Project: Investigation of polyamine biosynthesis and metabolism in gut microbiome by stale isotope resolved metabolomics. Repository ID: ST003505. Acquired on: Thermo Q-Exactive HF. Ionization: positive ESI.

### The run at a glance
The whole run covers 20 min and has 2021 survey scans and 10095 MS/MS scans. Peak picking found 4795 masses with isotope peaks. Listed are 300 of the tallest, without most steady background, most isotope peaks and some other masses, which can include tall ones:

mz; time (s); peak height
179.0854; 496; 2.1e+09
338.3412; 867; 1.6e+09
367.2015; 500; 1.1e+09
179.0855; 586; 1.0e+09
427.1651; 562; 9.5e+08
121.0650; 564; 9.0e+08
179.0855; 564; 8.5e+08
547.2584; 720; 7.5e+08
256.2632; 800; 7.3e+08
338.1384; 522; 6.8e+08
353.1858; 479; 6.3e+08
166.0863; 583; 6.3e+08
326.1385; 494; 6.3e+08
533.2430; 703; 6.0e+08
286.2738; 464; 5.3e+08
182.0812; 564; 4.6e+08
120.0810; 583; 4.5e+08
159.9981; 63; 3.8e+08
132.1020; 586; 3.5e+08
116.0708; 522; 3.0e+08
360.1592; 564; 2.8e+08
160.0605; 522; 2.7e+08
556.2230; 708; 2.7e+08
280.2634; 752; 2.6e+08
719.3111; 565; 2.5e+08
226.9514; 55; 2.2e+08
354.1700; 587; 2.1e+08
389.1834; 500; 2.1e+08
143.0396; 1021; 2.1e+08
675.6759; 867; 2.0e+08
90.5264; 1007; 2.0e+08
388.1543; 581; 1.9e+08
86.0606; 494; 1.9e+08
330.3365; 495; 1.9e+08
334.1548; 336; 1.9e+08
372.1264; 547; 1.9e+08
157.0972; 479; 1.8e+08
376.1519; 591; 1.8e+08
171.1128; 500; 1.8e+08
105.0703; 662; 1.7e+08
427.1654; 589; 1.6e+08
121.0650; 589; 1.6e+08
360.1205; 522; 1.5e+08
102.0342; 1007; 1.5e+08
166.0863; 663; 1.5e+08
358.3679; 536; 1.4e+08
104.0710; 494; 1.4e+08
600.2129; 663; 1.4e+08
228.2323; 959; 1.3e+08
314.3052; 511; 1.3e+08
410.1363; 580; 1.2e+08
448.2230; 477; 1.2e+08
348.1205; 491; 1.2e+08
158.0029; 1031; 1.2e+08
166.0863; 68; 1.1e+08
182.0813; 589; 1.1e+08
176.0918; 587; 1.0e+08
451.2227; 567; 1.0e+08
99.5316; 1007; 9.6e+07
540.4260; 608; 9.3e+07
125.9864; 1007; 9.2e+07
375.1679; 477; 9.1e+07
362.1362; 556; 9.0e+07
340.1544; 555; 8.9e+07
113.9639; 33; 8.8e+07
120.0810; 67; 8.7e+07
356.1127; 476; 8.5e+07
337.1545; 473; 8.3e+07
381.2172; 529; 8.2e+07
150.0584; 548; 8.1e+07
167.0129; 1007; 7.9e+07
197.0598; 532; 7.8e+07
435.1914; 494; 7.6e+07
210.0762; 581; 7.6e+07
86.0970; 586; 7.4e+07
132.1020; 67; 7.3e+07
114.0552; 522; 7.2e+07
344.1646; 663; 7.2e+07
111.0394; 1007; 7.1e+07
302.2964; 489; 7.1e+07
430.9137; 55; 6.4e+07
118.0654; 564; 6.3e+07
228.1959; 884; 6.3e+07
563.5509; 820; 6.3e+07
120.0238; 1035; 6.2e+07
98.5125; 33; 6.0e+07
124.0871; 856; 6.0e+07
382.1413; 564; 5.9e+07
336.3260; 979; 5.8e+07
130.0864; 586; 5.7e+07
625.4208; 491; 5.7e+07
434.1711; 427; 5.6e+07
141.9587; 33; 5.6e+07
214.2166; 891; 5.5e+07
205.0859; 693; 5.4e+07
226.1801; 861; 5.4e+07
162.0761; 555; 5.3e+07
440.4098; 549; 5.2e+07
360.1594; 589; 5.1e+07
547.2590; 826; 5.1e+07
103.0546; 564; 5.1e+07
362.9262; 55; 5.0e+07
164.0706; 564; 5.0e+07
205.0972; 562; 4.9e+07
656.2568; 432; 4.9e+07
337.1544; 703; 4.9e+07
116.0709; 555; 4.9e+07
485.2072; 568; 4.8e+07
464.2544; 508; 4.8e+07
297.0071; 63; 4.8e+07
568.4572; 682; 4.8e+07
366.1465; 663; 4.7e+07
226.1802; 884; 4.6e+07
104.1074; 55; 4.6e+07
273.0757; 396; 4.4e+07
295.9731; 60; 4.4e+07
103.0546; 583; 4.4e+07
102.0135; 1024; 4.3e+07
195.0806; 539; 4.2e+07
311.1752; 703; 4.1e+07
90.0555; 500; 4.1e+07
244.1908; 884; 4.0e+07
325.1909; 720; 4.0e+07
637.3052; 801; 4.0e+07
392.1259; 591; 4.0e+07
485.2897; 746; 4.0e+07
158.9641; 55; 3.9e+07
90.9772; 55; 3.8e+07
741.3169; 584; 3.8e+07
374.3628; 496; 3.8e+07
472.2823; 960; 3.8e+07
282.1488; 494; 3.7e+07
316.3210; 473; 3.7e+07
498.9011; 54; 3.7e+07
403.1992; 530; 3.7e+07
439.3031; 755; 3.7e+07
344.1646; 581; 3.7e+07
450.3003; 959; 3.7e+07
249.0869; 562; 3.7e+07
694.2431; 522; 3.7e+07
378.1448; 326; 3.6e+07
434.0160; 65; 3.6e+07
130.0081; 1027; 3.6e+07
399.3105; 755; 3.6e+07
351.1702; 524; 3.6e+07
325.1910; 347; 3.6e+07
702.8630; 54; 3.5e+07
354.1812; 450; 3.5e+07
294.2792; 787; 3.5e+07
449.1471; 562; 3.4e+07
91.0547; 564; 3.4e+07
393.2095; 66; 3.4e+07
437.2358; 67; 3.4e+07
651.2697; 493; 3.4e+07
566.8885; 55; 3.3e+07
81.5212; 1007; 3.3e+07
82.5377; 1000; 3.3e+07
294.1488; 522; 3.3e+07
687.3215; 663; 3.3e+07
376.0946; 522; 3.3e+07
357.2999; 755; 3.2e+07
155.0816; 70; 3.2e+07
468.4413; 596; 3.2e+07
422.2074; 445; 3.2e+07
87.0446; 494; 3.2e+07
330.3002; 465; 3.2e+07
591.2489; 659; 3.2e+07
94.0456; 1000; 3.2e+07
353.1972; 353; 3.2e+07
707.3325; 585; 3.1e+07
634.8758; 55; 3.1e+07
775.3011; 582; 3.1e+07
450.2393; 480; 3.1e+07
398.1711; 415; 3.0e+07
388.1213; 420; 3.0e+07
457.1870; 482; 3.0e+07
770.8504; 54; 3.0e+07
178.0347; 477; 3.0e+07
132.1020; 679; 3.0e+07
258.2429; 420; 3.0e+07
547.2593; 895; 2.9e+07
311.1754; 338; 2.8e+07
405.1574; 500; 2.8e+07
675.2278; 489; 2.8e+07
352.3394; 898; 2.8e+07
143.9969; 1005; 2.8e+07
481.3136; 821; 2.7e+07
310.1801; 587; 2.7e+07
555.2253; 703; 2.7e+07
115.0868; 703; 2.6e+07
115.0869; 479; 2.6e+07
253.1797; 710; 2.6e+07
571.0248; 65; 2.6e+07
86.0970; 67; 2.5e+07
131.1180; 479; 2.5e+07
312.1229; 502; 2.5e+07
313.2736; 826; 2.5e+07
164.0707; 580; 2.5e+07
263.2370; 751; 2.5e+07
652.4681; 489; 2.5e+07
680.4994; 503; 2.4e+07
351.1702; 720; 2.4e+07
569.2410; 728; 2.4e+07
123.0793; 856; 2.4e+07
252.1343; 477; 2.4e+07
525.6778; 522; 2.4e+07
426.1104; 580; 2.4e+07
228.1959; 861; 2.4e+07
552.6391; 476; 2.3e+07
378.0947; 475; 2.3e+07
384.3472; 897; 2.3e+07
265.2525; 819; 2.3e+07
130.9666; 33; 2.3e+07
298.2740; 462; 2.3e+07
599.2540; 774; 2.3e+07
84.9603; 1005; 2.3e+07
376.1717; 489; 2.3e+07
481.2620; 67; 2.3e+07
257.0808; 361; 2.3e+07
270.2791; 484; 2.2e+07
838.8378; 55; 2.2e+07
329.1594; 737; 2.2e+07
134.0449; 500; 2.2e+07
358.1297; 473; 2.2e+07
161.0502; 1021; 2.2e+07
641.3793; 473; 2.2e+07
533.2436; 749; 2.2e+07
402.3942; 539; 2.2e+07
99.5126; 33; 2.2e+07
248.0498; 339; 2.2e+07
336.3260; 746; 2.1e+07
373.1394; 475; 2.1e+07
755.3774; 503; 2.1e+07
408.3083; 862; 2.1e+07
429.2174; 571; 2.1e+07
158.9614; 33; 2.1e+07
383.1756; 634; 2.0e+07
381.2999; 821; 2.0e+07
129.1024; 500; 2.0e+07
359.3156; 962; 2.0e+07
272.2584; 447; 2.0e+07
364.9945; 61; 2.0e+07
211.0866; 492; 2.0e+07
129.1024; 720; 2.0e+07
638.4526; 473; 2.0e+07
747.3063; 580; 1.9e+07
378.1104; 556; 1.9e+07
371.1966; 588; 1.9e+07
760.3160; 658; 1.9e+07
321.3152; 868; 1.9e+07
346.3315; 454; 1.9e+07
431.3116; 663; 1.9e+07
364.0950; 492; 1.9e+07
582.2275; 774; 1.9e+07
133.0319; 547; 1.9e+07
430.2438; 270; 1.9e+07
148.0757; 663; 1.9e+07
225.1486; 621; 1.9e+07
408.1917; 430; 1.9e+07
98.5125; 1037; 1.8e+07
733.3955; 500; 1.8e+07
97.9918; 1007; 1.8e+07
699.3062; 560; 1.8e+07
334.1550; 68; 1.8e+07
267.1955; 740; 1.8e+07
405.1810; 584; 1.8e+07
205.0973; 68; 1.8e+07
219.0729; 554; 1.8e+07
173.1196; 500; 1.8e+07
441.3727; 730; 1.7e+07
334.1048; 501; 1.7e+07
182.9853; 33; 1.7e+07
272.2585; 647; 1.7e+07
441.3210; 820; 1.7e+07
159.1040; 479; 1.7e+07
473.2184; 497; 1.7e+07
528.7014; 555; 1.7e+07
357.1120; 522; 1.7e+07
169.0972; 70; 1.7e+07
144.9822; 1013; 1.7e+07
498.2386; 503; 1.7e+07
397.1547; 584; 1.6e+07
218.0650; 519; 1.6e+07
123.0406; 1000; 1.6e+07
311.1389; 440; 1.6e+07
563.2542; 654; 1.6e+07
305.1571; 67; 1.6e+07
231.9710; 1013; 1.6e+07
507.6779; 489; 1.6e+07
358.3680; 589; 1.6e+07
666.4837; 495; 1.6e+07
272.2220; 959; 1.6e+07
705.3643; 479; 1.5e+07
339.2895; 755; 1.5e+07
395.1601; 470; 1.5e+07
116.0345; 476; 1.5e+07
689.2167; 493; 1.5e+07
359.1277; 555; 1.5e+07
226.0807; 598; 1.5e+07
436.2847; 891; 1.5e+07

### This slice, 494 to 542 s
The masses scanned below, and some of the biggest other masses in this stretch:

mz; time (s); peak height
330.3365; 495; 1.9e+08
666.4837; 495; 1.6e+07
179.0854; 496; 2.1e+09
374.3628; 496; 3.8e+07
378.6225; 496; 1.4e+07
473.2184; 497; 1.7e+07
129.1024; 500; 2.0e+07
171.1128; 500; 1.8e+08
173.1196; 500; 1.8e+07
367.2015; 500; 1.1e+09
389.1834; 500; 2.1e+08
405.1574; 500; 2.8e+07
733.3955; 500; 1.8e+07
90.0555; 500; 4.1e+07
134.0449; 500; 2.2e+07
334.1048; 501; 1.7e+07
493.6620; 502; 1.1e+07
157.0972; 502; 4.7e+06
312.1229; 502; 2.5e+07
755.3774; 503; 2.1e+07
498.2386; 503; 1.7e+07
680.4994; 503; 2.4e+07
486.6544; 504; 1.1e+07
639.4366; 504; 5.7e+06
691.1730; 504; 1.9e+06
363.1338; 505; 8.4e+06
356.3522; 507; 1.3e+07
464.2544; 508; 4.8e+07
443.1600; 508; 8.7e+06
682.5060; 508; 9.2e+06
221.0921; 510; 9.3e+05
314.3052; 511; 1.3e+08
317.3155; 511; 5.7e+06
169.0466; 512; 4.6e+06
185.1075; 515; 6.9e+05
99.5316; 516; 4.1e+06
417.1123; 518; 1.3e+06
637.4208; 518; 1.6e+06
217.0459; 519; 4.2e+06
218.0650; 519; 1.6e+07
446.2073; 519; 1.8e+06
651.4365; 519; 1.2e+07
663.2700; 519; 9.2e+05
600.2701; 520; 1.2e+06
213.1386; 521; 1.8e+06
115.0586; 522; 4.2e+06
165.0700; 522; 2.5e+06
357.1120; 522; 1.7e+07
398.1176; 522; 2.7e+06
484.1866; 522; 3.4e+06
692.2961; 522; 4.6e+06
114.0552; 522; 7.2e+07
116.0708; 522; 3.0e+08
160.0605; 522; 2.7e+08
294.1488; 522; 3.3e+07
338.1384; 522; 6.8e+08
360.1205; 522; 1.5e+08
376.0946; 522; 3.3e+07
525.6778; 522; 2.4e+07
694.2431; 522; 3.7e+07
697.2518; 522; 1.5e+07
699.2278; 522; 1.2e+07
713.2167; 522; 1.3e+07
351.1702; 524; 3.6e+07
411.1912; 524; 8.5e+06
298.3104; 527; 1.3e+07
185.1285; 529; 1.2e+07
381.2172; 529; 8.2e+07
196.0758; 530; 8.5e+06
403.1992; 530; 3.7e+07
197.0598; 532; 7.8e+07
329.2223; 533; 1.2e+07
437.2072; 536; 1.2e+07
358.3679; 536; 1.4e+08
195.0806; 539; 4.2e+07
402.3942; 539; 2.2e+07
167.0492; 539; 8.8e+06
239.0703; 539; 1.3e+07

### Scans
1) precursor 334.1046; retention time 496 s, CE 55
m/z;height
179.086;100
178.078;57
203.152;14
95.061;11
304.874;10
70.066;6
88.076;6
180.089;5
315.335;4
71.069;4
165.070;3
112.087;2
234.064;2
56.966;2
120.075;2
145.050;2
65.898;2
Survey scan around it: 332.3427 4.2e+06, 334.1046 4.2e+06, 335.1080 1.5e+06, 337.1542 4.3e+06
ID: Tentative composition C18H17NNaO4+. This ion alone may not settle the call. Confidence 0.83.
Assigned peaks:
- 70.066: C4H8N+
- 88.076: C4H10NO+
- 178.078: C14H10+•
- 179.086: C14H11+

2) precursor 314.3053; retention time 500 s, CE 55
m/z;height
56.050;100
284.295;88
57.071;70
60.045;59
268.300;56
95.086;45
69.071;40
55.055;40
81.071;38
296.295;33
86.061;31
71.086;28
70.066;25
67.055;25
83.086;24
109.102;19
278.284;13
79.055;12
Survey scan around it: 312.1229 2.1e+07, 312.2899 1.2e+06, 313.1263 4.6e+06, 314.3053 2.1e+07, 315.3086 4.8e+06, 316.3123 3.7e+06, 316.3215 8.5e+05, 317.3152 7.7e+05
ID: Ion formula C19H40NO2+; adduct and structure open. Confidence 1.00.
Assigned peaks:
- 55.055: C4H7+
- 56.050: C3H6N+
- 57.071: C4H9+
- 60.045: C2H6NO+
- 67.055: C5H7+
- 69.071: C5H9+
- 70.066: C4H8N+
- 71.086: C5H11+
- 79.055: C6H7+
- 81.071: C6H9+
- 83.086: C6H11+
- 86.061: C4H8NO+
- 95.086: C7H11+
- 109.102: C8H13+

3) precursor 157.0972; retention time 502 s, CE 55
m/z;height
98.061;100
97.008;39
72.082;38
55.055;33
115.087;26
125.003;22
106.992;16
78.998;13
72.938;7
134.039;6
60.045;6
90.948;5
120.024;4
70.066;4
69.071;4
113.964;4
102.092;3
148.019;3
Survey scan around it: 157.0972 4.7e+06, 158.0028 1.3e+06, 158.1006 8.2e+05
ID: Ion formula C7H13N2O2+; adduct and structure open. Confidence 1.00.
Assigned peaks:
- 55.055: C4H7+
- 60.045: C2H6NO+
- 70.066: C4H8N+
- 72.082: C4H10N+
- 98.061: C5H8NO+
- 115.087: C5H11N2O+

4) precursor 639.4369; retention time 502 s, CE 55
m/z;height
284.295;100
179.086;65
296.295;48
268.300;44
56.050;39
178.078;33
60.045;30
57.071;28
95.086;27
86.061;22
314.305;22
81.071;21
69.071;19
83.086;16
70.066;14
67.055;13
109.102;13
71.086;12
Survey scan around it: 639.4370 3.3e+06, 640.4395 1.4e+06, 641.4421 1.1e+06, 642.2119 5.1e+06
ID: Tentative composition C38H59N2O6+. Confidence 0.65.
Assigned peaks:
- 56.050: C3H6N+
- 57.071: C4H9+
- 60.045: C2H6NO+
- 67.055: C5H7+
- 69.071: C5H9+
- 70.066: C4H8N+
- 71.086: C5H11+
- 81.071: C6H9+
- 83.086: C6H11+
- 86.061: C4H8NO+
- 95.086: C7H11+
- 109.102: C8H13+
- 178.078: C14H10+•
- 179.086: C14H11+

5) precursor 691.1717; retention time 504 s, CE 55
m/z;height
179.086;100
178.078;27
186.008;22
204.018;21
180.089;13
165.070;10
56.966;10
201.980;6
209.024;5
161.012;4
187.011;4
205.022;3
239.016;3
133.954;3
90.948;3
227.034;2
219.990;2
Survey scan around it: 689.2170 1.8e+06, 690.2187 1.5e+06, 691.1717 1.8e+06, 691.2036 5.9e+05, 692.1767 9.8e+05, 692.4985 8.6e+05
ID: No formula scored well. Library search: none.

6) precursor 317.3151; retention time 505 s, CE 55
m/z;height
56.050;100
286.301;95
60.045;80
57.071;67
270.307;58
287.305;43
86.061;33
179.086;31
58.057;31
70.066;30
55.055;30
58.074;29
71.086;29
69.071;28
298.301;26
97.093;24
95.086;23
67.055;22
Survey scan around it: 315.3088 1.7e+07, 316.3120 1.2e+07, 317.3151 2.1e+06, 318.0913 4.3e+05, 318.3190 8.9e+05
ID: Small ions: 95.086 C7H11+, 86.061 C4H8NO+, 71.086 C5H11+, 70.066 C4H8N+, 69.071 C5H9+, 67.055 C5H7+. Possible markers: 70.066 (proline immonium). No formula scored well. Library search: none.

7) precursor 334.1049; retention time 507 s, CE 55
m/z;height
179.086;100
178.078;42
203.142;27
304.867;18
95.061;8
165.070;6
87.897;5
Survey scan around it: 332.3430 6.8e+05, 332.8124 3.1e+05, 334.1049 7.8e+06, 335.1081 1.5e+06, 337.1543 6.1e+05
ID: Likely formula C18H17NO4 ([M+Na]+, ion C18H17NNaO4+). This ion alone may not settle the call. Confidence 0.88.
Assigned peaks:
- 165.070: C13H9+
- 178.078: C14H10+•
- 179.086: C14H11+

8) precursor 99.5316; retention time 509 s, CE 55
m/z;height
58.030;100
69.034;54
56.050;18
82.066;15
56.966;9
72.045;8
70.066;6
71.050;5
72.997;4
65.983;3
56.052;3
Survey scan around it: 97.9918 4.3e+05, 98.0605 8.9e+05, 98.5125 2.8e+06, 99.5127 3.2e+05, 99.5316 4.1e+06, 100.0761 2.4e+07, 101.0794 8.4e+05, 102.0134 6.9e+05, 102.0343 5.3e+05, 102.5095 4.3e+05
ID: No formula scored well. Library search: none. The spectrum may be mixed.

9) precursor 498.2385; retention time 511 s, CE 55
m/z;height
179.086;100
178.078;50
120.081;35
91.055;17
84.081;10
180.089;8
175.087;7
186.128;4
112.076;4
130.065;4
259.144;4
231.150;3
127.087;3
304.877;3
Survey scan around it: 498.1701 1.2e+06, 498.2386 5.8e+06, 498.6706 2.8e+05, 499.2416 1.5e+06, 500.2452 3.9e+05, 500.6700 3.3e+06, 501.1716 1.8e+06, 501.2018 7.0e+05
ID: Small ions: 120.081 C8H10N+, 91.055 C7H7+, 84.081 C5H10N+. Possible markers: 120.081 (phenylalanine immonium), 91.055 (benzyl or tropylium). No formula scored well. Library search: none.

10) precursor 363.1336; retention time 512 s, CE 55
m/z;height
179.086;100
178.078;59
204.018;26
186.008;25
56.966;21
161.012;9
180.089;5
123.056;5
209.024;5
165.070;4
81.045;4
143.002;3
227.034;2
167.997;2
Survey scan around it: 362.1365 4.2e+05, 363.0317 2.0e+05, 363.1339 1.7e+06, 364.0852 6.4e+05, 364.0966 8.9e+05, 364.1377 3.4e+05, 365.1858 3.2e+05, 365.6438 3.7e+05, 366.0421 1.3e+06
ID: Tentative composition C21H19N2O4+. Confidence 0.61.
Assigned peaks:
- 123.056: C6H7N2O+
- 165.070: C13H9+
- 178.078: C14H10+•
- 179.086: C14H11+
Chance of each structure for C21H18N2O4 [M+H]+:
- Cn1cc(NC(=O)OCC2c3ccccc3-c3ccccc32)cc1C(=O)O 0.49
- other 0.51

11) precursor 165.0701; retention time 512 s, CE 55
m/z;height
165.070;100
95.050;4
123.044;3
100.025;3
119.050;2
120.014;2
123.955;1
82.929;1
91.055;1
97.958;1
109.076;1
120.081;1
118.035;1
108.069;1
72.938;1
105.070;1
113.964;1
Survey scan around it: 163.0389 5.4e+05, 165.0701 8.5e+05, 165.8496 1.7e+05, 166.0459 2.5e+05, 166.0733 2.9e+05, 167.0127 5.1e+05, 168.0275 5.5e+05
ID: No formula scored well. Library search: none.

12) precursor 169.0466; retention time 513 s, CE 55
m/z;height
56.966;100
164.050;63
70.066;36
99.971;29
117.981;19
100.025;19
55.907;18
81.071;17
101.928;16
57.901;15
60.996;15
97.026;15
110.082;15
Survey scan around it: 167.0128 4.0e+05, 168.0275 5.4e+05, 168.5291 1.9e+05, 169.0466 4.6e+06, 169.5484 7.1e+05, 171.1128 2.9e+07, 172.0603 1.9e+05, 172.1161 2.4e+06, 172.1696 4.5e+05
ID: No formula scored well. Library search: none.

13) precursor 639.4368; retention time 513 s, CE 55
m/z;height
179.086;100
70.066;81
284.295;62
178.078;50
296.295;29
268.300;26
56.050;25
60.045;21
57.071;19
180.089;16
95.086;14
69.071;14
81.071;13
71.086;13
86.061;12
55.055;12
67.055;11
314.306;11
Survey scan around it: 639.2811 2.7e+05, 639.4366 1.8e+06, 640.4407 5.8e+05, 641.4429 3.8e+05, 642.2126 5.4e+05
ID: Tentative composition C38H59N2O6+. Confidence 0.65.
Assigned peaks:
- 55.055: C4H7+
- 56.050: C3H6N+
- 57.071: C4H9+
- 60.045: C2H6NO+
- 67.055: C5H7+
- 69.071: C5H9+
- 70.066: C4H8N+
- 71.086: C5H11+
- 81.071: C6H9+
- 86.061: C4H8NO+
- 95.086: C7H11+
- 178.078: C14H10+•
- 179.086: C14H11+

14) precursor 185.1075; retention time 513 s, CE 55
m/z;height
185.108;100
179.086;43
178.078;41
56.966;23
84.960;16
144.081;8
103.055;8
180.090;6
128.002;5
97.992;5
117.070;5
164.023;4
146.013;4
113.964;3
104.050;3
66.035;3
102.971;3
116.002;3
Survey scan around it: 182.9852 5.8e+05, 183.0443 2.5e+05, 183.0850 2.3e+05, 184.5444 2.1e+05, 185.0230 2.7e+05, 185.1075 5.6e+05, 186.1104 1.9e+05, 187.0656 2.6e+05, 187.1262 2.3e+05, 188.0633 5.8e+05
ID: Small ions: 117.070 C9H9+, 104.050 C7H6N+, 103.055 C8H7+, 66.035 C4H4N+. No formula scored well. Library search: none.

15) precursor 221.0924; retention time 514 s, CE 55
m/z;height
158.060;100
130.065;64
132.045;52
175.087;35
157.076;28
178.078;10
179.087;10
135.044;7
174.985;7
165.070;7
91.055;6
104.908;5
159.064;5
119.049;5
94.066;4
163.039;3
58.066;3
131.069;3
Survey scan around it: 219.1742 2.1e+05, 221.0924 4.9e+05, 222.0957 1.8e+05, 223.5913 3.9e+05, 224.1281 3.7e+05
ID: Neutral losses: CH2O2 to 175.087, CH2O2 + H2O to 157.076. Small ions: 132.045 C8H6NO+, 130.065 C9H8N+, 91.055 C7H7+. Possible markers: 130.065 (indole methylene). No formula scored well. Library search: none.

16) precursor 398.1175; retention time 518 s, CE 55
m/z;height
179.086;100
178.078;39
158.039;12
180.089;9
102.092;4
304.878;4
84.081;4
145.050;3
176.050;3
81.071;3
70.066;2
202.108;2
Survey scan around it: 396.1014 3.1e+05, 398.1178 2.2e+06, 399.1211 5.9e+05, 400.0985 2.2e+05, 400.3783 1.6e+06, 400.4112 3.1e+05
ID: Candidate ion formulas, none certain: C20H20N3O4S+, score 0.34. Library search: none.

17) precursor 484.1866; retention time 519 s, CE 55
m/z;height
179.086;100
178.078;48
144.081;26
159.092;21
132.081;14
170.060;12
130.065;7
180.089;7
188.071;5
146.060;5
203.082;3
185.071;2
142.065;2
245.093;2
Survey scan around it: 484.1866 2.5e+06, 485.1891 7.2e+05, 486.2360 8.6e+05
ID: Tentative composition C28H26N3O5+. Confidence 0.90. Class: Fluorenes.
Assigned peaks:
- 130.065: C9H8N+
- 132.081: C9H10N+
- 144.081: C10H10N+
- 146.060: C9H8NO+
- 159.092: C10H11N2+
- 170.060: C11H8NO+
- 178.078: C14H10+•
- 179.086: C14H11+
- 188.071: C11H10NO2+

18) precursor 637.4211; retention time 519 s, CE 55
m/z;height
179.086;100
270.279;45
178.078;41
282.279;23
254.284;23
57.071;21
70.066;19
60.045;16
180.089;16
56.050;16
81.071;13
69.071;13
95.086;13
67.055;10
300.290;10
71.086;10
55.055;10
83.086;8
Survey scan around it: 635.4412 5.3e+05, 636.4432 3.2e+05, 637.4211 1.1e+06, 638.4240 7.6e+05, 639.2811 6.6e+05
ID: Tentative composition C38H57N2O6+. Confidence 0.52.
Assigned peaks:
- 55.055: C4H7+
- 56.050: C3H6N+
- 57.071: C4H9+
- 60.045: C2H6NO+
- 67.055: C5H7+
- 69.071: C5H9+
- 70.066: C4H8N+
- 71.086: C5H11+
- 81.071: C6H9+
- 83.086: C6H11+
- 95.086: C7H11+
- 178.078: C14H10+•
- 179.086: C14H11+
- 300.290: C18H38NO2+

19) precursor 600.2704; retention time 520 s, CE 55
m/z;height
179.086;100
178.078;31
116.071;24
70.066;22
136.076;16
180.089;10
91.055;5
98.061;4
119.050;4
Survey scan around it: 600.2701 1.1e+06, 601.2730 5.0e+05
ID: Tentative composition C34H38N3O7+. Confidence 0.79.
Assigned peaks:
- 70.066: C4H8N+
- 91.055: C7H7+
- 98.061: C5H8NO+
- 116.071: C5H10NO2+
- 136.076: C8H10NO+
- 178.078: C14H10+•
- 179.086: C14H11+

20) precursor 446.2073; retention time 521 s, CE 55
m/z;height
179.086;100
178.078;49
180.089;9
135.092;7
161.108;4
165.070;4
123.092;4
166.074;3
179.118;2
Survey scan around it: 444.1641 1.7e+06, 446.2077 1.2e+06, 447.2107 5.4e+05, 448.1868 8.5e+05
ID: Tentative composition C26H28N3O4+. Confidence 0.70.
Assigned peaks:
- 135.092: C8H11N2+
- 161.108: C10H13N2+
- 165.070: C13H9+
- 178.078: C14H10+•
- 179.086: C14H11+

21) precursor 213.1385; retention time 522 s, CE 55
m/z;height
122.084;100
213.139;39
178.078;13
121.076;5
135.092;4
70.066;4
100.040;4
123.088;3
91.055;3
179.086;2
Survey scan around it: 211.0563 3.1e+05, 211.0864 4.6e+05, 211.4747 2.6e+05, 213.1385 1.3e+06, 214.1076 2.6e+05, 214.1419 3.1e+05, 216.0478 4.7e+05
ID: Likely formula C14H16N2 ([M+H]+, ion C14H17N2+). Confidence 0.98.
Assigned peaks:
- 121.076: C7H9N2+
- 122.084: C7H10N2+•
- 135.092: C8H11N2+
- 213.139: precursor
Chance of each structure for C14H16N2 [M+H]+:
- 3,5-dimethyl-2-(2-phenylethyl)pyrazine, Cc1cnc(CCc2ccccc2)c(C)n1 0.09
- 2,5-dimethyl-3-(2-phenylethyl)pyrazine, Cc1cnc(C)c(CCc2ccccc2)n1 (in silico) 0.03
- other 0.88

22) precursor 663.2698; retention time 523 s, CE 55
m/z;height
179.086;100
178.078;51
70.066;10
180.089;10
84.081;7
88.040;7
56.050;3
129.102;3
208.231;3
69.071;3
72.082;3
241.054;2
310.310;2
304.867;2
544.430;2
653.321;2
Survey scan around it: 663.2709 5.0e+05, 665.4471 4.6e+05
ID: Small ions: 88.040 C3H6NO2+, 84.081 C5H10N+, 70.066 C4H8N+. No formula scored well. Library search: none.

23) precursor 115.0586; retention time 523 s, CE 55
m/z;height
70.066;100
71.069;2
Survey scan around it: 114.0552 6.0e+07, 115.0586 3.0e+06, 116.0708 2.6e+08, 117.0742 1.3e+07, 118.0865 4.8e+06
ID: Likely formula C5H7NO2 ([M+H]+, ion C5H8NO2+). What was isolated is the M+1 isotope of that ion. Confidence 0.88.

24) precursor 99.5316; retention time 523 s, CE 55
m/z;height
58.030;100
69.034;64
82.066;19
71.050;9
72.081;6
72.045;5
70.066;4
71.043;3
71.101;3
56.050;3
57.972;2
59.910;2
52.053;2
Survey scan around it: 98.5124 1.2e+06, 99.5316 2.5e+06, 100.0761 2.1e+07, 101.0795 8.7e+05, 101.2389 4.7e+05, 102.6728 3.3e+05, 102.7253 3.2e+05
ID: No formula scored well. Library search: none. The spectrum may be mixed.

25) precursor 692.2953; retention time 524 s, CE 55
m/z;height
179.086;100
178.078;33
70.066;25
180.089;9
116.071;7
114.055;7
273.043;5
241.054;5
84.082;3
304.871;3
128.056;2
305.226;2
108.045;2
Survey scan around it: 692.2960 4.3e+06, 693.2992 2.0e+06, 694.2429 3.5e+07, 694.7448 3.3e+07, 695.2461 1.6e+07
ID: Tentative composition C40H42N3O8+. This ion alone may not settle the call. Confidence 0.61.
Assigned peaks:
- 70.066: C4H8N+
- 114.055: C5H8NO2+
- 116.071: C5H10NO2+
- 178.078: C14H10+•
- 179.086: C14H11+

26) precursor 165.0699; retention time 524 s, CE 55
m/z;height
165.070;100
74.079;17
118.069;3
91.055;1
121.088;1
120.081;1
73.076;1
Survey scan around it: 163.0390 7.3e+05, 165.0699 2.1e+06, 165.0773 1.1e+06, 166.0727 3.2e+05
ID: Tentative composition C13H9+. May be an in-source fragment.

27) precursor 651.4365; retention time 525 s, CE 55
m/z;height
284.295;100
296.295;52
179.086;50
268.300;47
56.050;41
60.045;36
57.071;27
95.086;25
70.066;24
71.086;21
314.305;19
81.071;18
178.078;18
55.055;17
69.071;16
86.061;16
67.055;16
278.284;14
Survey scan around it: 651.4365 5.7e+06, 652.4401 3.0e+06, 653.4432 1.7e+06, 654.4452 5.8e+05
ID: Small ions: 95.086 C7H11+, 86.061 C4H8NO+, 81.071 C6H9+, 71.086 C5H11+, 70.066 C4H8N+, 69.071 C5H9+, 67.055 C5H7+. Possible markers: 70.066 (proline immonium). No formula scored well. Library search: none.

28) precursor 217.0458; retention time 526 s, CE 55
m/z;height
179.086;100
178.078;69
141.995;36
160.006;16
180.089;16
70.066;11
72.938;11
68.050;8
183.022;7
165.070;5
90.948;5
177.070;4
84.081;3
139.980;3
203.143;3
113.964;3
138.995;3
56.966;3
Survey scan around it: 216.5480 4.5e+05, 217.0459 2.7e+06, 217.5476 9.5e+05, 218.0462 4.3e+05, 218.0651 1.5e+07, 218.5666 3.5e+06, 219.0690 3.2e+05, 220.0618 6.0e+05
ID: No formula scored well. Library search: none.

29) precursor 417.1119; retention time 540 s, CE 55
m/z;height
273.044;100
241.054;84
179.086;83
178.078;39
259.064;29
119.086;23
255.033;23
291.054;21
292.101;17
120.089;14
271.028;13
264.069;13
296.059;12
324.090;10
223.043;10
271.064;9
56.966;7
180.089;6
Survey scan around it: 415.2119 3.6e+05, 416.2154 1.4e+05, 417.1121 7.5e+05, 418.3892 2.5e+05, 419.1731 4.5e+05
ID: Candidate ion formulas, none certain: C20H21N2O6S+, score 0.67. If right, neutral C20H20N2O6S, [M+H]+. Assuming C20H21N2O6S+: peaks explained: 292.101 C15H18NO3S+, 273.044 C11H13O6S+, 259.064 C11H15O5S+, 255.033 C11H11O5S+, 241.054 C11H13O4S+, 223.043 C11H11O3S+, 119.086 C9H11+. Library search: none.

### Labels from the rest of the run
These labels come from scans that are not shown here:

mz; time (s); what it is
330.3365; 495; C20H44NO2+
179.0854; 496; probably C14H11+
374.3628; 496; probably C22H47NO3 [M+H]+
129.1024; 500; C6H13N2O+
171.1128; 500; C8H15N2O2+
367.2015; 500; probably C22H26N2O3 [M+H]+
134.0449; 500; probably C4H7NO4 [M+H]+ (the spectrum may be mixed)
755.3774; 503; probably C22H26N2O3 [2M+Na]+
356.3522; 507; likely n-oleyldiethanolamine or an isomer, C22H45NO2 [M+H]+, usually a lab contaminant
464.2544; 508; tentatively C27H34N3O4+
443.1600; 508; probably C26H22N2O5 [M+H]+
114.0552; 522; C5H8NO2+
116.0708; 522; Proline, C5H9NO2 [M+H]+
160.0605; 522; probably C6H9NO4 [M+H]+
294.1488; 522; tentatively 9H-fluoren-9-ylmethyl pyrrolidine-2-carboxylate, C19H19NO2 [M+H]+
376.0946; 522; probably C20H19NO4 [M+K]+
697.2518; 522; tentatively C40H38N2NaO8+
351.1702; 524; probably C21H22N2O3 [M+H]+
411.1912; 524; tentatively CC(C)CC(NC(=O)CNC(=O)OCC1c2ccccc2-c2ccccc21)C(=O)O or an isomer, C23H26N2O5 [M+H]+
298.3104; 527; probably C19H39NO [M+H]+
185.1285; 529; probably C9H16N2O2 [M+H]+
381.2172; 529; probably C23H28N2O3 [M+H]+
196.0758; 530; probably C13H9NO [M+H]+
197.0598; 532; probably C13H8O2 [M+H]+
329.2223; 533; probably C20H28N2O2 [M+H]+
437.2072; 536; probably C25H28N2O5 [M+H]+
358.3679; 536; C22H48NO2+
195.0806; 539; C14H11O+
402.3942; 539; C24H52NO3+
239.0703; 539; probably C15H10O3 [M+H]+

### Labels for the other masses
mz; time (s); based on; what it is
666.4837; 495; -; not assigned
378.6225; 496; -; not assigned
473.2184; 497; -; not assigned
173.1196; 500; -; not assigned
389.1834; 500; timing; probably [M+Na]+ of the molecule that gives 367.2015 (C22H26N2O3)
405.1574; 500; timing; probably [M+K]+ of the molecule that gives 367.2015 (C22H26N2O3)
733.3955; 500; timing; probably [2M+H]+ of the molecule that gives 367.2015 (C22H26N2O3)
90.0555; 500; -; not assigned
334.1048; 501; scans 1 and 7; probably C18H17NO4 [M+Na]+
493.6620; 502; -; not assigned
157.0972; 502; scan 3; C7H13N2O2+
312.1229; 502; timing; probably [M+H]+ of the molecule that gives 334.1048 (C18H17NO4)
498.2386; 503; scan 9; not assigned
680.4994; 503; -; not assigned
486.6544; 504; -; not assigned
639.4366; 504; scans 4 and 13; tentatively C38H59N2O6+
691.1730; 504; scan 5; not assigned
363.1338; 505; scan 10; tentatively C21H19N2O4+
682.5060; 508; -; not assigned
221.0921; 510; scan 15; not assigned
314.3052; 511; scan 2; C19H40NO2+
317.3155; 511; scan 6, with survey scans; probably an isotope peak of 316.3120
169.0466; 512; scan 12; not assigned
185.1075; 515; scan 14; not assigned
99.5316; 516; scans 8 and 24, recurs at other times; not assigned (perhaps background, or a peak's tail)
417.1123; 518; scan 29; not assigned
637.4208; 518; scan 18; tentatively C38H57N2O6+
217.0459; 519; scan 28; not assigned
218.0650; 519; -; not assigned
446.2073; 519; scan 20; tentatively C26H28N3O4+
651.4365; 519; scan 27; not assigned
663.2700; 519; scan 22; not assigned
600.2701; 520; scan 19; tentatively C34H38N3O7+
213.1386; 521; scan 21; probably C14H16N2 [M+H]+
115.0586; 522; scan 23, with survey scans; probably an isotope peak of 114.0552
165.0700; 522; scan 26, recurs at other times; tentatively C13H9+ (perhaps background, or a peak's tail)
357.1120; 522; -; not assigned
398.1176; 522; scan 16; not assigned
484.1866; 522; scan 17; tentatively C28H26N3O5+
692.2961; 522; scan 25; tentatively C40H42N3O8+
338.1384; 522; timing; probably [M+H]+ of the molecule that gives 376.0946 (C20H19NO4)
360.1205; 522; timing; probably [M+Na]+ of the molecule that gives 376.0946 (C20H19NO4)
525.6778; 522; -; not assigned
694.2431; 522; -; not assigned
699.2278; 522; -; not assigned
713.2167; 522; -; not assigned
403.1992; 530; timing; probably [M+Na]+ of the molecule that gives 381.2172 (C23H28N2O3)
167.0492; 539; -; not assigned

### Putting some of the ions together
- At 500 s, 4 masses probably come from one molecule, C22H26N2O3: 367.2015 [M+H]+, 389.1834 [M+Na]+, 405.1574 [M+K]+ and 733.3955 [2M+H]+.
- At 501 s, 2 masses probably come from one molecule, C18H17NO4: 334.1048 [M+Na]+ and 312.1229 [M+H]+.
- At 522 s, 3 masses probably come from one molecule, C20H19NO4: 376.0946 [M+K]+, 338.1384 [M+H]+ and 360.1205 [M+Na]+.
- At 529 s, 2 masses probably come from one molecule, C23H28N2O3: 381.2172 [M+H]+ and 403.1992 [M+Na]+.